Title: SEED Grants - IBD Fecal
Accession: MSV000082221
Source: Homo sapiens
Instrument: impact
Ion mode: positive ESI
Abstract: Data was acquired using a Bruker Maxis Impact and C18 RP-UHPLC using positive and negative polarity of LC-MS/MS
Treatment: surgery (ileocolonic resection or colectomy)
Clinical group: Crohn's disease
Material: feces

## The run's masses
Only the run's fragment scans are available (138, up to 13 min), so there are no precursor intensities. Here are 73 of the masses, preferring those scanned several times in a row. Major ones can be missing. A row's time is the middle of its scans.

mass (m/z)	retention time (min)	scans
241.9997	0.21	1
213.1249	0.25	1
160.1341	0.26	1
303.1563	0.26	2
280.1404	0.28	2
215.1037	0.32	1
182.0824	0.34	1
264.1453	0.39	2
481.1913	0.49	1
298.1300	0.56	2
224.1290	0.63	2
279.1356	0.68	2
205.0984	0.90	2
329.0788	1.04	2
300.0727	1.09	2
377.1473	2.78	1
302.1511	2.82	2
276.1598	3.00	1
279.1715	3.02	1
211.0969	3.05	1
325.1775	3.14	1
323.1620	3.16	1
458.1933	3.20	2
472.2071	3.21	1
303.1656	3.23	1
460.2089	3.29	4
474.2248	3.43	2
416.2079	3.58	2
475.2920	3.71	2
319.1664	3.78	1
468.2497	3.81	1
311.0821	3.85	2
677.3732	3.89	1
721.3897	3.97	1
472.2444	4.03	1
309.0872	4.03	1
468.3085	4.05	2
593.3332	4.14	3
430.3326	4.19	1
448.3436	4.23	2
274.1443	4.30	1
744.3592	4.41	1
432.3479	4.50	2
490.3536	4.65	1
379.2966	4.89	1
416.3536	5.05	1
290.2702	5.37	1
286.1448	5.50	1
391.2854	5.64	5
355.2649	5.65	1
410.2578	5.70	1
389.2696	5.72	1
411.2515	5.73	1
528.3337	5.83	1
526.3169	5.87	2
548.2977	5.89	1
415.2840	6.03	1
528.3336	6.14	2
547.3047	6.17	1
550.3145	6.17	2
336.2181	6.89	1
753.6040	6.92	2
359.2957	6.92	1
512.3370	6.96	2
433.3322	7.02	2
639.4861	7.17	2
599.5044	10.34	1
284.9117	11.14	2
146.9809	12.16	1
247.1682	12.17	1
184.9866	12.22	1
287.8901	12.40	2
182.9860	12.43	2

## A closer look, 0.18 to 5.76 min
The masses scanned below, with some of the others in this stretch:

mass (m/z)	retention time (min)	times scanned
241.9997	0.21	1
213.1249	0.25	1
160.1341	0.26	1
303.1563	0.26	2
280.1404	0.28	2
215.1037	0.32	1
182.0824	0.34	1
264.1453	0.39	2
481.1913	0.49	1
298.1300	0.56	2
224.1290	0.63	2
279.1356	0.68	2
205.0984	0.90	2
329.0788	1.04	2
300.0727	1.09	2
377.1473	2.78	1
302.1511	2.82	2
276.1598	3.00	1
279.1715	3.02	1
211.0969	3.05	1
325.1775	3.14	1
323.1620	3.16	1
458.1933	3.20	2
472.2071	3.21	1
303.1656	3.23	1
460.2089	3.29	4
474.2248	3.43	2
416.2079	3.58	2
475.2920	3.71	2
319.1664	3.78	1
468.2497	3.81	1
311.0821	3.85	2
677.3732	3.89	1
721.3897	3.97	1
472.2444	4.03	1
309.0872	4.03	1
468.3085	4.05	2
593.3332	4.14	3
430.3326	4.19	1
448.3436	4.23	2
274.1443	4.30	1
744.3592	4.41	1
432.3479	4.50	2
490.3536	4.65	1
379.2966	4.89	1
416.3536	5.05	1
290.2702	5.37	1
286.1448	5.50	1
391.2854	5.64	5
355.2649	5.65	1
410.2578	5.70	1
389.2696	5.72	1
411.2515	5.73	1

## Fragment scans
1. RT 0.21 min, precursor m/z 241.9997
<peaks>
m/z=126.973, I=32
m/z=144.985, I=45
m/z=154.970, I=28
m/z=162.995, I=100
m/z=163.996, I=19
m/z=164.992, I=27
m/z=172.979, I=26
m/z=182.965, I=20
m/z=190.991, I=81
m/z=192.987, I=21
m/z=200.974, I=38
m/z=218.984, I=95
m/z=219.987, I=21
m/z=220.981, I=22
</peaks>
Reads as inorganic or metal-containing ion. Estimated probability 0.80.

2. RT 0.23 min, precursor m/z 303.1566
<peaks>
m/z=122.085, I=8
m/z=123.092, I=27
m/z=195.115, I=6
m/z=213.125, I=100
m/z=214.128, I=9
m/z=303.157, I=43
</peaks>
C13H23N2O6+; most likely C13H22N2O6 as [M+H]+. No structure assigned. Estimated probability 0.71.
Possible structures for C13H22N2O6 [M+H]+ (probability): Palythinol, COC1=C(NC(C)CO)CC(O)(CO)CC1=NCC(=O)O, p=16%; COC1=C(NCCO)CC(O)(CO)CC1=[N+](C)CC(=O)[O-], p=6%; none of these, p=78%
Annotated peaks: m/z 303.157 precursor; m/z 213.125 C10H17N2O3+ (C3H6O3 lost); m/z 195.115 C10H15N2O2+ (C3H8O4 lost); m/z 123.092 C7H11N2+ (C6H12O6 lost)

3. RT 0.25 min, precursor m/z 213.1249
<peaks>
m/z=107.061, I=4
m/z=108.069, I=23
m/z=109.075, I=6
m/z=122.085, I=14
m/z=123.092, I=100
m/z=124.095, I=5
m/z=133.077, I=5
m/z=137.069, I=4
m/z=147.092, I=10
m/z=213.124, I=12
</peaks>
The ion is C10H17N2O3+. Estimated probability 0.99.
Annotated peaks: m/z 213.124 precursor; m/z 147.092 C9H11N2+; m/z 133.077 C8H9N2+; m/z 123.092 C7H11N2+ (C3H6O3 lost); m/z 122.085 C7H10N2+•; m/z 108.069 C6H8N2+•; m/z 107.061 C6H7N2+ (C4H10O3 lost)

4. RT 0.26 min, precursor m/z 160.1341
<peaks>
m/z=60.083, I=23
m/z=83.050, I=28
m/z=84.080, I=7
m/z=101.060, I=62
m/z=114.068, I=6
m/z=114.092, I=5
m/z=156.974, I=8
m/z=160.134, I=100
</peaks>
The ion is C8H18NO2+. Estimated probability 1.00.
Annotated peaks: m/z 160.134 precursor; m/z 114.092 C6H12NO+ (C2H6O lost); m/z 101.060 C5H9O2+ (C3H9N lost); m/z 83.050 C5H7O+

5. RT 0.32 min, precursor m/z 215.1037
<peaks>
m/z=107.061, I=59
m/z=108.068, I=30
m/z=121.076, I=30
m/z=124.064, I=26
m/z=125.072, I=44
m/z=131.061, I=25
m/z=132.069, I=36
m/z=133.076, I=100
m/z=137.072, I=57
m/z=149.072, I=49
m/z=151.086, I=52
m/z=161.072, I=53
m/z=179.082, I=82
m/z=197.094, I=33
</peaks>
C9H15N2O4+; most likely C9H14N2O4 as [M+H]+. No structure assigned. Estimated probability 1.00. Likely class: Diazines.
Possible structures for C9H14N2O4 [M+H]+ (probability): 1-(5-methylpyrazin-2-yl)butane-1,2,3,4-tetrol, Cc1cnc(C(O)C(O)C(O)CO)cn1, p=9%; 1-(6-methylpyrazin-2-yl)butane-1,2,3,4-tetrol, Cc1cncc(C(O)C(O)C(O)CO)n1, p=6%; OCc1nccnc1CC(O)C(O)CO (in silico), p=4%; OCc1cncc(CC(O)C(O)CO)n1 (in silico), p=3%; none of these, p=78%
Annotated peaks: m/z 197.094 C9H13N2O3+ (H2O lost); m/z 179.082 C9H11N2O2+ (2 H2O lost); m/z 161.072 C9H9N2O+ (3 H2O lost); m/z 151.086 C8H11N2O+ (CH2O2 + H2O lost); m/z 149.072 C8H9N2O+; m/z 137.072 C7H9N2O+ (C2H6O3 lost); m/z 133.076 C8H9N2+; m/z 132.069 C8H8N2+•; m/z 131.061 C8H7N2+; m/z 125.072 C6H9N2O+ (C3H6O3 lost); m/z 124.064 C6H8N2O+•; m/z 121.076 C7H9N2+ (C2H6O4 lost); m/z 108.068 C6H8N2+•; m/z 107.061 C6H7N2+ (C3H8O4 lost)

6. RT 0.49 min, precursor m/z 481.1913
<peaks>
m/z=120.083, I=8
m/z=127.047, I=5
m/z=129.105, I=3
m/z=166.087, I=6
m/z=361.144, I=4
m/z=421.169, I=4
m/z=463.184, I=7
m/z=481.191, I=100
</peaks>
Ion C23H23F2N8O2+; neutral C23H22F2N8O2, RDBE 16; structure open.
Annotated peaks: m/z 481.191 precursor; m/z 463.184 C23H21F2N8O+ (H2O lost); m/z 421.169 C21H20FN7O2+•; m/z 361.144 C19H17N6O2+ (C4H6F2N2 lost); m/z 166.087 C9H12NO2+; m/z 120.083 C5H11FNO+

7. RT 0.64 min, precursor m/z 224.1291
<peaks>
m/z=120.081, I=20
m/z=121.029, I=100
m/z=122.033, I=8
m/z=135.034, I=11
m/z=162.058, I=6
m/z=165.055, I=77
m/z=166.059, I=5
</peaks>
C12H18NO3+; most likely C12H18NO3 as [M]+. No structure assigned. Estimated probability 0.75.
Possible structures for C12H18NO3 [M]+ (probability): 4-Hydroxybenzoylcholine, C[N+](C)(C)CCOC(=O)c1ccc(O)cc1, p=30%; none of these, p=70%
Annotated peaks: m/z 165.055 C9H9O3+ (C3H9N lost); m/z 121.029 C7H5O2+ (C5H13NO lost); m/z 120.081 C8H10N+ (C4H8O3 lost)

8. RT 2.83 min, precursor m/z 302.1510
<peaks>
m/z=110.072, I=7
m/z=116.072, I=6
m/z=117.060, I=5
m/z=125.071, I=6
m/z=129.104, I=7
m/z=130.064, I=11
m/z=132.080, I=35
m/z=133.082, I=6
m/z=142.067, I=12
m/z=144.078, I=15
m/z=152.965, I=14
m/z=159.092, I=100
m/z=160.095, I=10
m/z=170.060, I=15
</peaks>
Likely trp-pro, NC(Cc1c[nH]c2ccccc12)C(=O)N1CCCC1C(=O)O or a close isomer (C16H19N3O3, [M+H]+). Estimated probability 0.83. Likely class: Carboxylic acids and derivatives.
Annotated peaks: m/z 170.060 C11H8NO+ (C5H12N2O2 lost); m/z 159.092 C10H11N2+ (C6H9NO3 lost); m/z 144.078 C5H10N3O2+ (C11H10O lost); m/z 125.071 C6H9N2O+ (C10H11NO2 lost); m/z 116.072 C5H10NO2+ (C11H10N2O lost); m/z 110.072 C5H8N3+ (C11H12O3 lost)

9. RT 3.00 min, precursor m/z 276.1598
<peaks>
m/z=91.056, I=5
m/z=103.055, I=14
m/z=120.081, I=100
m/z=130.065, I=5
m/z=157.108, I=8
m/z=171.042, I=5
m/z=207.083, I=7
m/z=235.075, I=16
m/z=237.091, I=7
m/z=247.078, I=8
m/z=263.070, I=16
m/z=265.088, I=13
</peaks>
Formula candidates: C16H22NO3+, score 0.52. If right, neutral C16H21NO3, [M+H]+. Under C16H22NO3+: fragments: 130.065 C9H8N+, 120.081 C8H10N+, 103.055 C8H7+.

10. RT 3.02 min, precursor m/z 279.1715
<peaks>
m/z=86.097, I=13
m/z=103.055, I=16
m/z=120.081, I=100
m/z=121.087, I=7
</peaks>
[M+H]+ of C15H22N2O3; a weak lead is H-Phe-Leu-OH, CC(C)CC(NC(=O)C(N)Cc1ccccc1)C(=O)O or something close to it. Estimated probability 0.55. Likely class: Carboxylic acids and derivatives.
Annotated peaks: m/z 120.081 C8H10N+ (C7H13NO3 lost); m/z 103.055 C8H7+ (C7H16N2O3 lost); m/z 86.097 C5H12N+ (C10H11NO3 lost)

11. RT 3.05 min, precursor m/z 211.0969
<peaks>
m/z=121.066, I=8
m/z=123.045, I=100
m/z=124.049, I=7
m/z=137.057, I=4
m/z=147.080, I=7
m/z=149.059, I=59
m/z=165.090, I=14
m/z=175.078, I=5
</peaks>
The ion is C11H15O4+. Another ion of the same compound would help confirm this. Estimated probability 0.98.
Annotated peaks: m/z 123.045 C7H7O2+ (C4H8O2 lost); m/z 121.066 C8H9O+ (C3H6O3 lost)

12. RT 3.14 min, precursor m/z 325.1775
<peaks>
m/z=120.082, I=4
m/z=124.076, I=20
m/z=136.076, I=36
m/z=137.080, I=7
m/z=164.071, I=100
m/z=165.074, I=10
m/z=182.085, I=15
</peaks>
Tentative composition C16H25N2O5+. The call may need more than this one scan. Estimated probability 0.69.
Annotated peaks: m/z 164.071 C9H10NO2+ (C7H15NO3 lost); m/z 136.076 C8H10NO+ (C8H15NO4 lost); m/z 124.076 C7H10NO+; m/z 120.082 C8H10N+

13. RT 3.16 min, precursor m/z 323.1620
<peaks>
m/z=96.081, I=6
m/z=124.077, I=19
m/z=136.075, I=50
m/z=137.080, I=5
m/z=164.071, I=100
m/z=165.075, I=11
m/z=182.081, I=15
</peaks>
Tentative composition C16H23N2O5+. Estimated probability 0.51.
Annotated peaks: m/z 182.081 C9H12NO3+ (C7H11NO2 lost); m/z 164.071 C9H10NO2+ (C7H13NO3 lost); m/z 136.075 C8H10NO+ (C8H13NO4 lost); m/z 124.077 C7H10NO+ (C9H13NO4 lost); m/z 96.081 C6H10N+

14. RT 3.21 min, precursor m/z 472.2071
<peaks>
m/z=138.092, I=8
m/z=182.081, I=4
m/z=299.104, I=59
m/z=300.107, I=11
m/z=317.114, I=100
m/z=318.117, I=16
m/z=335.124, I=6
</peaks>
Tentative composition C24H30N3O7+. Estimated probability 0.51.
Annotated peaks: m/z 335.124 C16H19N2O6+ (C8H11NO lost); m/z 317.114 C16H17N2O5+ (C8H13NO2 lost); m/z 299.104 C16H15N2O4+ (C8H15NO3 lost); m/z 182.081 C9H12NO3+; m/z 138.092 C8H12NO+

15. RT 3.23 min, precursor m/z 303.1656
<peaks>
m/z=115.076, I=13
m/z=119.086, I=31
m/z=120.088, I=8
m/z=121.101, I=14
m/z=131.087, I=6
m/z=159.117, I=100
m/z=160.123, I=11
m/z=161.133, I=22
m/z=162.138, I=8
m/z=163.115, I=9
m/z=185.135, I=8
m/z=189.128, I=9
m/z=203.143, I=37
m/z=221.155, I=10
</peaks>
Not annotated.

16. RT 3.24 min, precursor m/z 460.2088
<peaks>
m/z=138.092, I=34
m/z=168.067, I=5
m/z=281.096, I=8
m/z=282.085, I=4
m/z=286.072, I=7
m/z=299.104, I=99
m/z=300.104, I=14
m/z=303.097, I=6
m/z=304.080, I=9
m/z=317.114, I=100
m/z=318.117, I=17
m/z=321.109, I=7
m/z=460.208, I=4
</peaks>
Tentative composition C23H30N3O7+. Estimated probability 0.73.
Annotated peaks: m/z 460.208 precursor; m/z 321.109 C15H17N2O6+ (C8H13NO lost); m/z 317.114 C16H17N2O5+ (C7H13NO2 lost); m/z 300.104 C20H14NO2+; m/z 299.104 C16H15N2O4+ (C7H15NO3 lost); m/z 286.072 C15H12NO5+ (C8H18N2O2 lost); m/z 281.096 C21H13O+; m/z 168.067 C8H10NO3+; m/z 138.092 C8H12NO+

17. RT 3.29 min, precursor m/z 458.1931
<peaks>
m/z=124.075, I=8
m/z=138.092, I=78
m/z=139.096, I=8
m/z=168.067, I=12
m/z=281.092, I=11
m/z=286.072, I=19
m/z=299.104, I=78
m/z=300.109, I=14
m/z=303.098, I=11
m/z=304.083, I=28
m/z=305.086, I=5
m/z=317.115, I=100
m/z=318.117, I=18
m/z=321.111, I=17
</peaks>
Tentative composition C23H28N3O7+. Estimated probability 0.82.
Annotated peaks: m/z 321.111 C15H17N2O6+ (C8H11NO lost); m/z 317.115 C16H17N2O5+ (C7H11NO2 lost); m/z 304.083 C15H14NO6+ (C8H14N2O lost); m/z 303.098 C15H15N2O5+ (C8H13NO2 lost); m/z 299.104 C16H15N2O4+ (C7H13NO3 lost); m/z 286.072 C15H12NO5+ (C8H16N2O2 lost); m/z 281.092 C16H13N2O3+ (C7H15NO4 lost); m/z 168.067 C8H10NO3+; m/z 138.092 C8H12NO+; m/z 124.075 C7H10NO+

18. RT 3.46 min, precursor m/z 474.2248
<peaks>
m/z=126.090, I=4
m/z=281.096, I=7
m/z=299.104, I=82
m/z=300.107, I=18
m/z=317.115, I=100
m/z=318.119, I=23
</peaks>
The ion is C24H32N3O7+. Estimated probability 0.96.
Annotated peaks: m/z 317.115 C16H17N2O5+ (C8H15NO2 lost); m/z 299.104 C16H15N2O4+ (C8H17NO3 lost); m/z 281.096 C21H13O+

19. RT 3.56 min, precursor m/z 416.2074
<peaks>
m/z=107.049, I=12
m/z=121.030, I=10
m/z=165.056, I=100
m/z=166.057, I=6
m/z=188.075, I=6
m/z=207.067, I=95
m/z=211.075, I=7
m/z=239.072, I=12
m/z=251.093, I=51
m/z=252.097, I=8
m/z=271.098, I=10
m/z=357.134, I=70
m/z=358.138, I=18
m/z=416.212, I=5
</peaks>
Tentative composition C23H30NO6+. Estimated probability 0.55.
Annotated peaks: m/z 416.212 precursor; m/z 357.134 C20H21O6+ (C3H9N lost); m/z 271.098 C16H15O4+ (C7H15NO2 lost); m/z 251.093 C13H15O5+ (C10H15NO lost); m/z 239.072 C15H11O3+ (C8H19NO3 lost); m/z 211.075 C14H11O2+; m/z 207.067 C11H11O4+; m/z 165.056 C9H9O3+; m/z 107.049 C7H7O+

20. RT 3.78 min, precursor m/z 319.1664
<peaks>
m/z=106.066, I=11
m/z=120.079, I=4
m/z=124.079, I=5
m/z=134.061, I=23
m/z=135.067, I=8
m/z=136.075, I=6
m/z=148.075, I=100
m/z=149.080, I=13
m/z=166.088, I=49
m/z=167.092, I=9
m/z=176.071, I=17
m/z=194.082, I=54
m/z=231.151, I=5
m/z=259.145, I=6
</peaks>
C17H23N2O4+; most likely C17H22N2O4 as [M+H]+. No structure assigned. Estimated probability 0.88.
Annotated peaks: m/z 259.145 C15H19N2O2+ (C2H4O2 lost); m/z 231.151 C14H19N2O+ (C3H4O3 lost); m/z 194.082 C10H12NO3+ (C7H11NO lost); m/z 176.071 C10H10NO2+ (C7H13NO2 lost); m/z 166.088 C9H12NO2+ (C8H11NO2 lost); m/z 134.061 C8H8NO+ (C9H15NO3 lost); m/z 106.066 C7H8N+

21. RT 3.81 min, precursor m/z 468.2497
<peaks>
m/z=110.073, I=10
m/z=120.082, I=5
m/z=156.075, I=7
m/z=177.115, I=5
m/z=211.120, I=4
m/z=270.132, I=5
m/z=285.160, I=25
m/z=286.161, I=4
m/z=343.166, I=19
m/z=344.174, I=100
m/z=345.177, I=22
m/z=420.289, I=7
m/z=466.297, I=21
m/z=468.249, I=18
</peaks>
Tentative composition C26H34N3O5+. This scan alone may not settle the call. Estimated probability 0.71.
Annotated peaks: m/z 468.249 precursor; m/z 344.174 C19H24N2O4+•; m/z 343.166 C19H23N2O4+ (C7H11NO lost); m/z 285.160 C17H21N2O2+ (C9H13NO3 lost); m/z 120.082 C8H10N+

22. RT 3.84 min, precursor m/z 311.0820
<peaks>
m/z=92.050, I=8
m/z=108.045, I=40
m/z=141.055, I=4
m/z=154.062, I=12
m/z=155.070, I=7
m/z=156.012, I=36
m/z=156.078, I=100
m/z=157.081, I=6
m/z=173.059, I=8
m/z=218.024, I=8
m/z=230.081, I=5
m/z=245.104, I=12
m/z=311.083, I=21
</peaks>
[M+H]+ of C12H14N4O4S, probably Sulfadimethoxine, COc1cc(NS(=O)(=O)c2ccc(N)cc2)nc(OC)n1. Estimated probability 0.79. Likely class: Benzene and substituted derivatives.
Possible structures for C12H14N4O4S [M+H]+ (probability): Sulfadimethoxine, COc1cc(NS(=O)(=O)c2ccc(N)cc2)nc(OC)n1, p=79%; sulphamoprine, COc1cc(OC)nc(NS(=O)(=O)c2ccc(N)cc2)n1, p=9%; Sulfadoxine, COc1ncnc(NS(=O)(=O)c2ccc(N)cc2)c1OC, p=5%; none of these, p=7%
Annotated peaks: m/z 311.083 precursor; m/z 245.104 C12H13N4O2+ (H2O2S lost); m/z 218.024 C6H8N3O4S+ (*S(=O)(=O)Nc1cc(OC)nc(OC)n1); m/z 156.078 C6H10N3O2+ (*Nc1cc(OC)nc(OC)n1); m/z 156.012 C6H6NO2S+ (*S(=O)(=O)c1ccc(N)cc1); m/z 154.062 C6H8N3O2+ (*Nc1cc(OC)nc(OC)n1); m/z 141.055 C7H9O3+ (C5H6N4OS lost); m/z 108.045 C6H6NO+; m/z 92.050 C6H6N+ (*c1ccc(N)cc1)

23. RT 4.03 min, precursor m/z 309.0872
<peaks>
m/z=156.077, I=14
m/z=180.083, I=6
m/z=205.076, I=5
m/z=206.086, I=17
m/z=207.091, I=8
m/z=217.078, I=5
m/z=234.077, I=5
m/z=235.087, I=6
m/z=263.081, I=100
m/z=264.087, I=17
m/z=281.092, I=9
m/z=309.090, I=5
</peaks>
[M+H]+ of C17H12N2O4, probably Flazin, O=C(O)c1cc2c([nH]c3ccccc32)c(-c2ccc(CO)o2)n1. Estimated probability 0.81. Likely class: Harmala alkaloids.
Possible structures for C17H12N2O4 [M+H]+ (probability): Flazin, O=C(O)c1cc2c([nH]c3ccccc32)c(-c2ccc(CO)o2)n1, p=81%; none of these, p=19%
Annotated peaks: m/z 309.090 precursor; m/z 281.092 C16H13N2O3+ (CO lost); m/z 263.081 C16H11N2O2+ (CH2O2 lost); m/z 235.087 C15H11N2O+ (C2H2O3 lost); m/z 217.078 C15H9N2+ (C2H4O4 lost); m/z 205.076 C14H9N2+ (C3H4O4 lost); m/z 180.083 C13H10N+ (C4H3NO4 lost)

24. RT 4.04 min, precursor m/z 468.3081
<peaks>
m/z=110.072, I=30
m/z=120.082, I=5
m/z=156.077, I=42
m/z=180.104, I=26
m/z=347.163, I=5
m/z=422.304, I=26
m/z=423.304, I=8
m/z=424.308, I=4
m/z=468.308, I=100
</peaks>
Tentative composition C24H42N3O6+. Estimated probability 0.77.
Annotated peaks: m/z 468.308 precursor; m/z 422.304 C23H40N3O4+ (CH2O2 lost); m/z 156.077 C6H10N3O2+; m/z 120.082 C8H10N+; m/z 110.072 C5H8N3+

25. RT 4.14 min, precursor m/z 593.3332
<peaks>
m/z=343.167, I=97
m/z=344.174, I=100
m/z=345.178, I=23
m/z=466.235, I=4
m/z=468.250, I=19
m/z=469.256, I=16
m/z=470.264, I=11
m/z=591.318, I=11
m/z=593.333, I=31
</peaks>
C33H45N4O6+; most likely C33H44N4O6 as [M+H]+. No structure assigned. Estimated probability 0.88. Likely class: Tetrapyrroles and derivatives.
Possible structures for C33H44N4O6 [M+H]+ (probability): CCC1=C(C)C(=O)NC1CC1=NC(=Cc2[nH]c(CC3NC(=O)C(CC)C3C)c(C)c2CCC(=O)O)C(CCC(=O)O)=C1C (in silico), p=12%; CCC=C(C)C(Cc1[nH]c(C=C2N=C(CC3NC(=O)C(C)=C3CC)C(C)=C2CCC(=O)O)c(CCC(=O)O)c1C)NC=O, p=4%; none of these, p=84%
Annotated peaks: m/z 593.333 precursor; m/z 468.250 C26H34N3O5+ (C7H11NO lost); m/z 466.235 C26H32N3O5+ (C7H13NO lost); m/z 344.174 C19H24N2O4+•; m/z 343.167 C19H23N2O4+

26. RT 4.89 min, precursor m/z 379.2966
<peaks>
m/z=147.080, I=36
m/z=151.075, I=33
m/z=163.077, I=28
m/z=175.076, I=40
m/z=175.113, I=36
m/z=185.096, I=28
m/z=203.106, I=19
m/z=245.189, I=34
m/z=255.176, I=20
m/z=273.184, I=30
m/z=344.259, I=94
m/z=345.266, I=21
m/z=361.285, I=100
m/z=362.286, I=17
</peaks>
C22H39N2O3+; most likely C22H38N2O3 as [M+H]+. No structure assigned. Estimated probability 0.76.
Annotated peaks: m/z 361.285 C22H37N2O2+ (H2O lost); m/z 345.266 C22H35NO2+•; m/z 344.259 C22H34NO2+ (H2O + NH3 lost); m/z 185.096 C13H13O+; m/z 175.113 C12H15O+; m/z 175.076 C11H11O2+; m/z 151.075 C9H11O2+; m/z 147.080 C10H11O+

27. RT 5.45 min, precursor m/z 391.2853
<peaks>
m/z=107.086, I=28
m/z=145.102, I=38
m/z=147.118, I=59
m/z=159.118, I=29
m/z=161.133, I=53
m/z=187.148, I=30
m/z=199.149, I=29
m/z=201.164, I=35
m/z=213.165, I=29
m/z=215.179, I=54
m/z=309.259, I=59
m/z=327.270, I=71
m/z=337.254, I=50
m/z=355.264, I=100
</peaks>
Putatively 12-Ketolithocholic acid (C24H38O4, [M+H]+): CC(CCC(=O)O)C1CCC2C3CCC4CC(O)CCC4(C)C3CC(=O)C12C. Compound class: Lipids and lipid-like molecules > Steroids and steroid derivatives.
Annotated peaks: m/z 355.264 C24H35O2+ (2 H2O lost); m/z 337.254 C24H33O+ (3 H2O lost); m/z 327.270 C23H35O+ (CH2O2 + H2O lost); m/z 309.259 C23H33+; m/z 213.165 C16H21+ (C8H18O4 lost); m/z 201.164 C15H21+ (C9H18O4 lost); m/z 199.149 C15H19+ (C9H20O4 lost); m/z 187.148 C14H19+; m/z 161.133 C12H17+; m/z 159.118 C12H15+; m/z 147.118 C11H15+; m/z 145.102 C11H13+; m/z 107.086 C8H11+

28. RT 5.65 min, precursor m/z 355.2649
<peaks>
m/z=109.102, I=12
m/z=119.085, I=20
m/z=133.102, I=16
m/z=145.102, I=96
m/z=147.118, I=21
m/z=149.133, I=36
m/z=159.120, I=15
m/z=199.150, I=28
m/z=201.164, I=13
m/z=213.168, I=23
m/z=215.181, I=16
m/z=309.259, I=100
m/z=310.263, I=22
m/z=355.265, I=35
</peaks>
This mass peaks at the same time as that of scan 27, and together they fit one molecule, C24H38O4, as [M+H]+ there and [M+H-2H2O]+ here. That would make the ion C24H35O2+.
Annotated peaks: m/z 355.265 precursor; m/z 309.259 C23H33+ (CH2O2 lost); m/z 215.181 C16H23+ (C8H12O2 lost); m/z 201.164 C15H21+ (C9H14O2 lost); m/z 199.150 C15H19+ (C9H16O2 lost); m/z 149.133 C11H17+; m/z 147.118 C11H15+; m/z 145.102 C11H13+; m/z 133.102 C10H13+; m/z 119.085 C9H11+; m/z 109.102 C8H13+

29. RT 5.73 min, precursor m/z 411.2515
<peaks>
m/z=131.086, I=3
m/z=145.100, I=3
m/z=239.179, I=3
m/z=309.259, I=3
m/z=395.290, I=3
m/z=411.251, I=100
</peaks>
The ion is C24H36NaO4+. Estimated probability 0.91.
Annotated peaks: m/z 411.251 precursor; m/z 131.086 C10H11+

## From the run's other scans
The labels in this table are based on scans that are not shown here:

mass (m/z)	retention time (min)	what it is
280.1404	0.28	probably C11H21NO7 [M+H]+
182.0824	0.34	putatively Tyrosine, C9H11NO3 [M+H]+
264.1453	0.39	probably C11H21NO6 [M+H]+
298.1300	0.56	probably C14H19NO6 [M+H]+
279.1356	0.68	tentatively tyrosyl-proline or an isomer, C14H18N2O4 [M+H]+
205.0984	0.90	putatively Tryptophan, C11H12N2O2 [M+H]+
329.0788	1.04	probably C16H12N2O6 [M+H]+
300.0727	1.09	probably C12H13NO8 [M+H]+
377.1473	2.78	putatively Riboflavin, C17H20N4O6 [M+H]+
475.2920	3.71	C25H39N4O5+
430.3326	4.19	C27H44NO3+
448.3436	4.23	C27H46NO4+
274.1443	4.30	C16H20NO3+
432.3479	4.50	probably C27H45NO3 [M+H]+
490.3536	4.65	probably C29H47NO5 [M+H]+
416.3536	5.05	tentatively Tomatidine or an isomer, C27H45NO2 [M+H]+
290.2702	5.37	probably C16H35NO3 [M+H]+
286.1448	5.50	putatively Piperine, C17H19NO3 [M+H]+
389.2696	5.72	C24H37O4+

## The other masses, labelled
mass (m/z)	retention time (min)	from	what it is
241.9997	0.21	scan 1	probably an inorganic or metal-containing ion
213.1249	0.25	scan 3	C10H17N2O3+
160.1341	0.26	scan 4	C8H18NO2+
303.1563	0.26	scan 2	probably C13H22N2O6 [M+H]+
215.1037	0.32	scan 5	probably C9H14N2O4 [M+H]+
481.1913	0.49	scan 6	C23H23F2N8O2+
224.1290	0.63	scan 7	probably C12H18NO3 [M]+
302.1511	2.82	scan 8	likely trp-pro or an isomer, C16H19N3O3 [M+H]+
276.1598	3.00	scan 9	not assigned
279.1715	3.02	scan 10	tentatively H-Phe-Leu-OH or an isomer, C15H22N2O3 [M+H]+
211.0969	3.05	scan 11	probably C11H15O4+
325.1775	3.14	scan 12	tentatively C16H25N2O5+
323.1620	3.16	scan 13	tentatively C16H23N2O5+
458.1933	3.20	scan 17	tentatively C23H28N3O7+
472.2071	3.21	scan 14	tentatively C24H30N3O7+
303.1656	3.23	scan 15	not assigned
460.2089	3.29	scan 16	tentatively C23H30N3O7+
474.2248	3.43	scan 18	C24H32N3O7+
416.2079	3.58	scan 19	tentatively C23H30NO6+
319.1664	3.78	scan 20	probably C17H22N2O4 [M+H]+
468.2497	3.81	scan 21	tentatively C26H34N3O5+
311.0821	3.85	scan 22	likely Sulfadimethoxine, C12H14N4O4S [M+H]+, often an added standard
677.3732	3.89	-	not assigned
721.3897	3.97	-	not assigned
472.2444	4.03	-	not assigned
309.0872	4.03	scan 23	likely Flazin, C17H12N2O4 [M+H]+
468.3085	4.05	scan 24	tentatively C24H42N3O6+
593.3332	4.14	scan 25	probably C33H44N4O6 [M+H]+
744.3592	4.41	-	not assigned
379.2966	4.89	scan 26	probably C22H38N2O3 [M+H]+
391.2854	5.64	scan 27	putatively 12-Ketolithocholic acid, C24H38O4 [M+H]+
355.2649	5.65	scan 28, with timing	probably [M+H-2H2O]+ of the molecule that gives 391.2854 (putatively 12-Ketolithocholic acid)
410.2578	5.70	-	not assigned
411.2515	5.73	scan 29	C24H36NaO4+

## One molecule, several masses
- At 5.64 min, 2 masses probably come from one molecule, putatively 12-Ketolithocholic acid (C24H38O4): 391.2854 [M+H]+ and 355.2649 [M+H-2H2O]+.